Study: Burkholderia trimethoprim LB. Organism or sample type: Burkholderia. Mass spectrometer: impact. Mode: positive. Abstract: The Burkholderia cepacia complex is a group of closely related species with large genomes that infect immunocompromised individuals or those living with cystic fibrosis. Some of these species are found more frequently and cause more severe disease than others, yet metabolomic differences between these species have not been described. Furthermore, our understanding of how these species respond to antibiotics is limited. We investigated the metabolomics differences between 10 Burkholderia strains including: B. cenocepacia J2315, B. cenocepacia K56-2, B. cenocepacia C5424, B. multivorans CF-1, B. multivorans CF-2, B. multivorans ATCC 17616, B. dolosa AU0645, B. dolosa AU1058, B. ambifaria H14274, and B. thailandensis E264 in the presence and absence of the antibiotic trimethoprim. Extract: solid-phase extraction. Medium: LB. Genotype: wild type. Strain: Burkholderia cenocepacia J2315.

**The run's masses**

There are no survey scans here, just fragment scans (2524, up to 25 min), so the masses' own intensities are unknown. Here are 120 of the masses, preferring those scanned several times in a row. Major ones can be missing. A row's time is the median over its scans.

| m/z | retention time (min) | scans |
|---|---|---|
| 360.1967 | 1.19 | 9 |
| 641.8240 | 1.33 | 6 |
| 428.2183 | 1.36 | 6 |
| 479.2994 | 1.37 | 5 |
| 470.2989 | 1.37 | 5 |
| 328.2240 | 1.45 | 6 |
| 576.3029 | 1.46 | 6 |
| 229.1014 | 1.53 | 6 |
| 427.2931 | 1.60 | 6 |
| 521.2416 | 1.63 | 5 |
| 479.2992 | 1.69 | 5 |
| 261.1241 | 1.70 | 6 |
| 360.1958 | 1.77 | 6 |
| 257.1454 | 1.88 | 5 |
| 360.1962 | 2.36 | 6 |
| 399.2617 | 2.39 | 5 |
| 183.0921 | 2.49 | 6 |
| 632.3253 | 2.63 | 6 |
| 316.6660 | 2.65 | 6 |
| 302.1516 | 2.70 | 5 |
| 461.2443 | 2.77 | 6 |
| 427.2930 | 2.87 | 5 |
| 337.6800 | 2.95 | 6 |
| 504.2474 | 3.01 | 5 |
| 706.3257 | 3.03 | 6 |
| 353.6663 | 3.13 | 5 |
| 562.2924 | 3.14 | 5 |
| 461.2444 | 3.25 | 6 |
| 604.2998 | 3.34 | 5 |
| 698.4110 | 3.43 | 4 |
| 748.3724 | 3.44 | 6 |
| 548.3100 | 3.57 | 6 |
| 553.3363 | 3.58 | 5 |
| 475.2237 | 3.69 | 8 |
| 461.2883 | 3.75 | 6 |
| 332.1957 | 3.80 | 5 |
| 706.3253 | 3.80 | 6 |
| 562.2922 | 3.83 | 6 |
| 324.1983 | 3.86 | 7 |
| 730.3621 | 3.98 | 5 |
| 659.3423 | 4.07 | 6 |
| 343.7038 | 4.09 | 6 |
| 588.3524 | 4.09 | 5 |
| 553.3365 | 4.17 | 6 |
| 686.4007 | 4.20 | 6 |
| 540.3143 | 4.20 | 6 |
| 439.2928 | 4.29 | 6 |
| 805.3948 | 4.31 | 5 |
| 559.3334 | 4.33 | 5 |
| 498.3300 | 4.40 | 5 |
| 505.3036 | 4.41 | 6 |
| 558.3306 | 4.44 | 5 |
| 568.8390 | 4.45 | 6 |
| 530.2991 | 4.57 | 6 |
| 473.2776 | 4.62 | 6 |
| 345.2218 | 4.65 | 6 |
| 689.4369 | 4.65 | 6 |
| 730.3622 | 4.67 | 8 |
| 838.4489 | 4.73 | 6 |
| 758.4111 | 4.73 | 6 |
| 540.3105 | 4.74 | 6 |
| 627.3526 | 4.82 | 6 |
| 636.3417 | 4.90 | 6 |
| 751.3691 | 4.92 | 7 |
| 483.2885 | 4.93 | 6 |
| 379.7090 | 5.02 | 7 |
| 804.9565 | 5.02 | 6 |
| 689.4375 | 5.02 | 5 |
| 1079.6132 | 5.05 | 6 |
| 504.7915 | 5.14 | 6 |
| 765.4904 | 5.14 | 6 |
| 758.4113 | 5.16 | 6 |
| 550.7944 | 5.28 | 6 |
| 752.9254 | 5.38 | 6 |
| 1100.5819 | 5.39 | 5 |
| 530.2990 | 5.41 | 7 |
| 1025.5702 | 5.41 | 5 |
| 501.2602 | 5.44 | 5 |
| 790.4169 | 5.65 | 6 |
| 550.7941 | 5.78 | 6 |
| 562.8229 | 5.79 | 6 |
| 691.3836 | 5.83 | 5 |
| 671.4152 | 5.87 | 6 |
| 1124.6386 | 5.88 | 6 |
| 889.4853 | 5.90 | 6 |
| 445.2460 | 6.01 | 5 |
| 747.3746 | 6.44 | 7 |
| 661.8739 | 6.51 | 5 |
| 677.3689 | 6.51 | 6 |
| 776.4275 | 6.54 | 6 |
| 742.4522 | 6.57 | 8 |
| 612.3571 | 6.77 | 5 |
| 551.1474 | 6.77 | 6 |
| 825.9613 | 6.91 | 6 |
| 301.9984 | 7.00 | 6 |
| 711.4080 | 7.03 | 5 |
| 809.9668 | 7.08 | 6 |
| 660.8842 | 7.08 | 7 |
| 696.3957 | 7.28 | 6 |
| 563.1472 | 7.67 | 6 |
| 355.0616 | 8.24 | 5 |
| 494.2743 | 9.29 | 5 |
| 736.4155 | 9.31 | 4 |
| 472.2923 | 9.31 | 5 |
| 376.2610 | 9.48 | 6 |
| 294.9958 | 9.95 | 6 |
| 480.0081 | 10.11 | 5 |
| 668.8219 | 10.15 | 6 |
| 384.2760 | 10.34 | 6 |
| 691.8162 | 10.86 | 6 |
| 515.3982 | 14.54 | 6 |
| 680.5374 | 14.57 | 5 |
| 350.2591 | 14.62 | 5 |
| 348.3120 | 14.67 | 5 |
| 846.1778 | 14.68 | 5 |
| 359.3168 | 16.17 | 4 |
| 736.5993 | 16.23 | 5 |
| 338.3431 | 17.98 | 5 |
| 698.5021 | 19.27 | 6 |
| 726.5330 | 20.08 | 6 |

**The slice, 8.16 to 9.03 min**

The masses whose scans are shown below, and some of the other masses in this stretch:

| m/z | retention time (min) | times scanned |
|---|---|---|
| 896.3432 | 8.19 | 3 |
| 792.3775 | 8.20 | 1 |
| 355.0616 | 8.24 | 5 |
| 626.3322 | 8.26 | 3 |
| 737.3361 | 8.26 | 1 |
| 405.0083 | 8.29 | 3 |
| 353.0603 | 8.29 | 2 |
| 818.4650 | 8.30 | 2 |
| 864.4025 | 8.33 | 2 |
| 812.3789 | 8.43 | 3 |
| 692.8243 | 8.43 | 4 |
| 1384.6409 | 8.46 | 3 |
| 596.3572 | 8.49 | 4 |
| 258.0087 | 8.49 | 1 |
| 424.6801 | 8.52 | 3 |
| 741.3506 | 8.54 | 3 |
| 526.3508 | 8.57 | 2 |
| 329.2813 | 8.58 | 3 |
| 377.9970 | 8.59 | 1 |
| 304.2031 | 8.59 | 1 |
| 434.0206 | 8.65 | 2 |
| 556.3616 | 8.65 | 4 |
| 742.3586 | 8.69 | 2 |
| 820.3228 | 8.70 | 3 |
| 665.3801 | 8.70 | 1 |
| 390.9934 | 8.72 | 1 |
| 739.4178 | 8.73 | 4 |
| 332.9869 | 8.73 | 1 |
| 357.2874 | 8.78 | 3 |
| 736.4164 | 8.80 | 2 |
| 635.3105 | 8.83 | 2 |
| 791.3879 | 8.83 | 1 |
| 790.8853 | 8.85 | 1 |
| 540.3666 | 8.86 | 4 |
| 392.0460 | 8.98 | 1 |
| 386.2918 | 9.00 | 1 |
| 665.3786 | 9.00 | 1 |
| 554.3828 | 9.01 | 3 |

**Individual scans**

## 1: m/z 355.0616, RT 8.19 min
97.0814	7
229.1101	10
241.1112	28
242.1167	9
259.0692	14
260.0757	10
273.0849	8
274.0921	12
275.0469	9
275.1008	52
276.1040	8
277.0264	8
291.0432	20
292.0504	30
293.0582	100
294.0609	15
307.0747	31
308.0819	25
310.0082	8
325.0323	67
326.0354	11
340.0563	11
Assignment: Ion formula probably C15H19N2O2S3+. A better scan would help confirm this.

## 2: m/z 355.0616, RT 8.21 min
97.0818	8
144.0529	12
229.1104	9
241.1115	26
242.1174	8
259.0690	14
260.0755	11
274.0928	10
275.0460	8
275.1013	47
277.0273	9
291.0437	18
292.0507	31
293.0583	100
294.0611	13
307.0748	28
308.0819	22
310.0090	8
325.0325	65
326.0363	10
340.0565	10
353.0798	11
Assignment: Ion formula probably C15H19N2O2S3+. A better scan would help confirm this.

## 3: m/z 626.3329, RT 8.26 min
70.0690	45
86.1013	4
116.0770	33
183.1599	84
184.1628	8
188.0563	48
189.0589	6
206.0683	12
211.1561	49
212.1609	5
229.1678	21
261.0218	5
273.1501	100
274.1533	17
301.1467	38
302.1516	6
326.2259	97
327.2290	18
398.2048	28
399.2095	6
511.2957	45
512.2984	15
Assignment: Ion formula probably C31H44N7O7+. A better scan would help confirm this. (p = 0.67).
Peak assignments:
206.0683 C8H8N5O2+
211.1561 C10H19N4O+
273.1501 C17H21O3+
326.2259 C22H30O2+•
398.2048 C17H28N5O6+

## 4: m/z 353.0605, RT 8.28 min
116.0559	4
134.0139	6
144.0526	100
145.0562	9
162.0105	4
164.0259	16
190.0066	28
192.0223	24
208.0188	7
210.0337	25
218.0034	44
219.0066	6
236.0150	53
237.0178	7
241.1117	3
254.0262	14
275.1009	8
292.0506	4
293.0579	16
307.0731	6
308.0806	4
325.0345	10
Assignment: Ion formula C18H13N2O4S+; adduct and structure open. A better scan would help confirm this.

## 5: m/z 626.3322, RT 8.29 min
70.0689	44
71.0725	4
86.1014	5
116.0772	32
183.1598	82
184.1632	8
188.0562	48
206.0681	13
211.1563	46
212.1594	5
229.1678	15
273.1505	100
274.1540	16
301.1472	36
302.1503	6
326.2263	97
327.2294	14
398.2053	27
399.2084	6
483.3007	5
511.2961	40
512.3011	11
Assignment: Ion formula C31H44N7O7+; adduct and structure open. A better scan would help confirm this.

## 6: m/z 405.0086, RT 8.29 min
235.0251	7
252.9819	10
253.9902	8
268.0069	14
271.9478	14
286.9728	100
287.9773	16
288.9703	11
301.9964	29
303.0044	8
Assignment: Likely inorganic or metal-containing ion. A better scan would help confirm this. (p = 0.75)

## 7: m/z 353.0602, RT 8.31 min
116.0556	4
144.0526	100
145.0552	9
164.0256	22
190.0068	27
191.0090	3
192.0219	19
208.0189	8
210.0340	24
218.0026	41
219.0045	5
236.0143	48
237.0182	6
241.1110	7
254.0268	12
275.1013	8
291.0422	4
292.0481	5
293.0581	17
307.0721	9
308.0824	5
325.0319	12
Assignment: Ion formula C18H13N2O4S+; adduct and structure open. A better scan would help confirm this.

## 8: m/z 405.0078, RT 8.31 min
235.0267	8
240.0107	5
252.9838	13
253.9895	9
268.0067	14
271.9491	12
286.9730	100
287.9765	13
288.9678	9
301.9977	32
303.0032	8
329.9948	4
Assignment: Likely inorganic or metal-containing ion. A better scan would help confirm this. (p = 0.78)

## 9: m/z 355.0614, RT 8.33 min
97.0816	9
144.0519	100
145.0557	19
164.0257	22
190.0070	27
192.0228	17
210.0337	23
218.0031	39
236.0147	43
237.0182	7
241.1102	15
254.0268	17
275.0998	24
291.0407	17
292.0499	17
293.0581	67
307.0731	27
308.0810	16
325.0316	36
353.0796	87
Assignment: Ion formula probably C15H19N2O2S3+. A better scan would help confirm this.

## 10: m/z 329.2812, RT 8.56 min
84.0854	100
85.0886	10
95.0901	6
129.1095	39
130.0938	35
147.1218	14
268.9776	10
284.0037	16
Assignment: Ion formula C18H37N2O3+; adduct and structure open. A better scan would help confirm this. Much of the strong signal is not assigned to this ion.

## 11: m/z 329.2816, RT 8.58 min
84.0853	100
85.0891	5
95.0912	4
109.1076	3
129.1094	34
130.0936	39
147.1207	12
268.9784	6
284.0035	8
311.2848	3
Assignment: Ion formula probably C18H37N2O3+. A better scan would help confirm this. Much of the strong signal is not assigned to this ion.

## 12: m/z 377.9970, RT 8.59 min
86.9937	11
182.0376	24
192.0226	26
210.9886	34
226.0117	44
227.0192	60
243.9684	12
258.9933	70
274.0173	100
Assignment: Ion formula probably C17H10NNaO4PS+.

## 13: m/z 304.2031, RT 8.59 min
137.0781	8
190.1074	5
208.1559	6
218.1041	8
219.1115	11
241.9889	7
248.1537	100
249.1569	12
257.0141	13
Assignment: Ion formula C17H26N3O2+; adduct and structure open. A better scan would help confirm this.

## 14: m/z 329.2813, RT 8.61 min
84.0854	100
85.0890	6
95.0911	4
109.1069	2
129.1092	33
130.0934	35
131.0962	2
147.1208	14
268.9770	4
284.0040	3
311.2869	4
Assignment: Ion formula probably C18H37N2O3+. A better scan would help confirm this. Much of the strong signal is not assigned to this ion.

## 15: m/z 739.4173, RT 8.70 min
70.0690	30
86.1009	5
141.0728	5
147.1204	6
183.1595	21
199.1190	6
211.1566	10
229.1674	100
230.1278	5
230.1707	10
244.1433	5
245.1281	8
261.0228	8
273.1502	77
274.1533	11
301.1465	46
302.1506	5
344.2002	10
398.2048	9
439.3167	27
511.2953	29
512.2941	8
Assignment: Likely formula C37H54N8O8 ([M+H]+, ion C37H55N8O8+). A better scan would help confirm this. (p = 0.72).
Peak assignments:
199.1190 C8H15N4O2+
211.1566 C10H19N4O+
229.1674 C10H21N4O2+
273.1502 C17H21O3+
301.1465 C19H17N4+
398.2048 C17H28N5O6+

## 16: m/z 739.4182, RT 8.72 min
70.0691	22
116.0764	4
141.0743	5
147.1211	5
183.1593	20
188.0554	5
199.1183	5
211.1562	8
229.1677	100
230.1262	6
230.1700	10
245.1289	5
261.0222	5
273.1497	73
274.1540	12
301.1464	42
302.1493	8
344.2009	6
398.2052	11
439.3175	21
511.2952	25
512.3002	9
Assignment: Ion formula probably C37H55N8O8+. A better scan would help confirm this. (p = 0.67).
Peak assignments:
188.0554 C7H10NO5+
211.1562 C10H19N4O+
230.1262 C8H16N5O3+
245.1289 C14H17N2O2+
273.1497 C17H21O3+
301.1464 C19H17N4+
398.2052 C17H28N5O6+
439.3175 C24H43N2O5+

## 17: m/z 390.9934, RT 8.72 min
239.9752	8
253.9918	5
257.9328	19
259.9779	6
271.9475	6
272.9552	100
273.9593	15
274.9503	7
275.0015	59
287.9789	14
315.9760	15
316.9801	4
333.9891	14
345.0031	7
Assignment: Likely inorganic or metal-containing ion. (p = 0.80)

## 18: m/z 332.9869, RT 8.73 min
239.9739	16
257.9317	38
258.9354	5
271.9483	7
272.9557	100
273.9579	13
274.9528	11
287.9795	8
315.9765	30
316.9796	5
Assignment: Likely inorganic or metal-containing ion. (p = 0.80)

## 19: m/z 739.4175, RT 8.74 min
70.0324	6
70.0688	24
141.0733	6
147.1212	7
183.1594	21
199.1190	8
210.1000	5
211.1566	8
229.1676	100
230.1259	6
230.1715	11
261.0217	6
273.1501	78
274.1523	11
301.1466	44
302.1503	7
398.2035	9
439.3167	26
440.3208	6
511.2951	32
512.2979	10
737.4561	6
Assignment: Likely formula C37H54N8O8 ([M+H]+, ion C37H55N8O8+). A better scan would help confirm this. (p = 0.76).
Peak assignments:
199.1190 C8H15N4O2+
210.1000 C8H12N5O2+
211.1566 C10H19N4O+
230.1259 C8H16N5O3+
273.1501 C17H21O3+

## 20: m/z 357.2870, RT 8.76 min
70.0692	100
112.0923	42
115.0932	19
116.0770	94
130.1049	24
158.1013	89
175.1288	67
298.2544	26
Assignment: Ion formula C18H37N4O3+; adduct and structure open. A better scan would help confirm this.

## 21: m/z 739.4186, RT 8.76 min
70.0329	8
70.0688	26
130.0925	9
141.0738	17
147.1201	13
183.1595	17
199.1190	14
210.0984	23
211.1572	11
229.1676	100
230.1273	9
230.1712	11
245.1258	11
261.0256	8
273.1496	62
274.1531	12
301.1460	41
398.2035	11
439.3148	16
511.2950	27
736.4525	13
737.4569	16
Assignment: Ion formula probably C37H55N8O8+. A better scan would help confirm this. (p = 0.64).
Peak assignments:
199.1190 C8H15N4O2+
273.1496 C17H21O3+
301.1460 C19H17N4+

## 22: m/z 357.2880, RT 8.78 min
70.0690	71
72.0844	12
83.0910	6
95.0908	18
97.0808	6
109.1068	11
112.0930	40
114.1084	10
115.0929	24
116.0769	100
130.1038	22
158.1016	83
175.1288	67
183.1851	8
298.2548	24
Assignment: Ion formula probably C18H37N4O3+. A better scan would help confirm this.

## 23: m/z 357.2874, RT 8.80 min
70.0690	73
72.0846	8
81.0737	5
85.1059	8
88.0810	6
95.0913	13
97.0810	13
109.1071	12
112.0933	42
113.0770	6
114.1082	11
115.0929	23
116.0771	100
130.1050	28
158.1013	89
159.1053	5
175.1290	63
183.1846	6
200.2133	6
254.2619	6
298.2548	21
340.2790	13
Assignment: Ion formula C18H37N4O3+; adduct and structure open. A better scan would help confirm this.

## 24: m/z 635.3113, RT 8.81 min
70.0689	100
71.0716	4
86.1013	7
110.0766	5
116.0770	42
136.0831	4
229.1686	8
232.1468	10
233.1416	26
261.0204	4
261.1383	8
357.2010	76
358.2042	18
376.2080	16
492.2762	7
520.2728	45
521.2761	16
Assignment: Ion formula probably C34H43N4O8+. A better scan would help confirm this.

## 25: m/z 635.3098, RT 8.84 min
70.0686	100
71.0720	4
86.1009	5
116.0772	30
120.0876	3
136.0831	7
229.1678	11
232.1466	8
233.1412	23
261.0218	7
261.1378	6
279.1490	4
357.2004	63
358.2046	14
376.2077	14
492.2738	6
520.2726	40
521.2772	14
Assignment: Ion formula probably C34H43N4O8+. A better scan would help confirm this.

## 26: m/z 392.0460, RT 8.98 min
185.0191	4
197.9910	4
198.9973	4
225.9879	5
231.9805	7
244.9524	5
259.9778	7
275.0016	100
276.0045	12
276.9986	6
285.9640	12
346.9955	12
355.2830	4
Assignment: Likely inorganic or metal-containing ion. A better scan would help confirm this. (p = 0.78)

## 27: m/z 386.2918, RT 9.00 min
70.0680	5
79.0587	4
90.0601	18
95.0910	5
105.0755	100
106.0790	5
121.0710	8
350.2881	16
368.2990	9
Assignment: Ion formula C21H40NO5+; adduct and structure open. A better scan would help confirm this.

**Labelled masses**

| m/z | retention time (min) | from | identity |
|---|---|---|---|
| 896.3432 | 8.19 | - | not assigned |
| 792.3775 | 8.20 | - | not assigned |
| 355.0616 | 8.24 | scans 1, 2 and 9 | tentatively C15H19N2O2S3+ |
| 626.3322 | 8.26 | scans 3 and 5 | tentatively C31H44N7O7+ |
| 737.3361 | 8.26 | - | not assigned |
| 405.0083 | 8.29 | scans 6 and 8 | probably an inorganic or metal-containing ion |
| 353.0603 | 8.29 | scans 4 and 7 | probably C18H13N2O4S+ |
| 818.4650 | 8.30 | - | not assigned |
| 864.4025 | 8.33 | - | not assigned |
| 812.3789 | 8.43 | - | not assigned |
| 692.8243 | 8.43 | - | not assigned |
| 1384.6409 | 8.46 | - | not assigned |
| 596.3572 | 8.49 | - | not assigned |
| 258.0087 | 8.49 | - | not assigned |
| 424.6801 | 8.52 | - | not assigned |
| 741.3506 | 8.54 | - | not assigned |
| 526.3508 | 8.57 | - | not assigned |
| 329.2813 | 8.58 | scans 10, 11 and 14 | probably C18H37N2O3+ (the spectrum may be mixed) |
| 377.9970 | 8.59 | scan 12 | tentatively C17H10NNaO4PS+ |
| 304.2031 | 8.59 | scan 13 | probably C17H26N3O2+ |
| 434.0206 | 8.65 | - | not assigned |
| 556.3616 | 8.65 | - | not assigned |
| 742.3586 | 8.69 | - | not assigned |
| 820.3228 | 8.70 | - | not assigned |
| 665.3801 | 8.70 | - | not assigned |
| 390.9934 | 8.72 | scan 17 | probably an inorganic or metal-containing ion |
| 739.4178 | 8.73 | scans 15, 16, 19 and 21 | probably C37H54N8O8 [M+H]+ |
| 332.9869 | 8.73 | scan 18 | probably an inorganic or metal-containing ion |
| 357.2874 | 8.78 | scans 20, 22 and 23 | probably C18H37N4O3+ |
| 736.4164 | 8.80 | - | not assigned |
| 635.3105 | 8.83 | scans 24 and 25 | tentatively C34H43N4O8+ |
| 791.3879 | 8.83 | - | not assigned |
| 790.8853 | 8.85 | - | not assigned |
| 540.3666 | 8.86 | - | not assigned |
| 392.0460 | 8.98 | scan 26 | probably an inorganic or metal-containing ion |
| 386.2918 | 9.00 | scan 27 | probably C21H40NO5+ |
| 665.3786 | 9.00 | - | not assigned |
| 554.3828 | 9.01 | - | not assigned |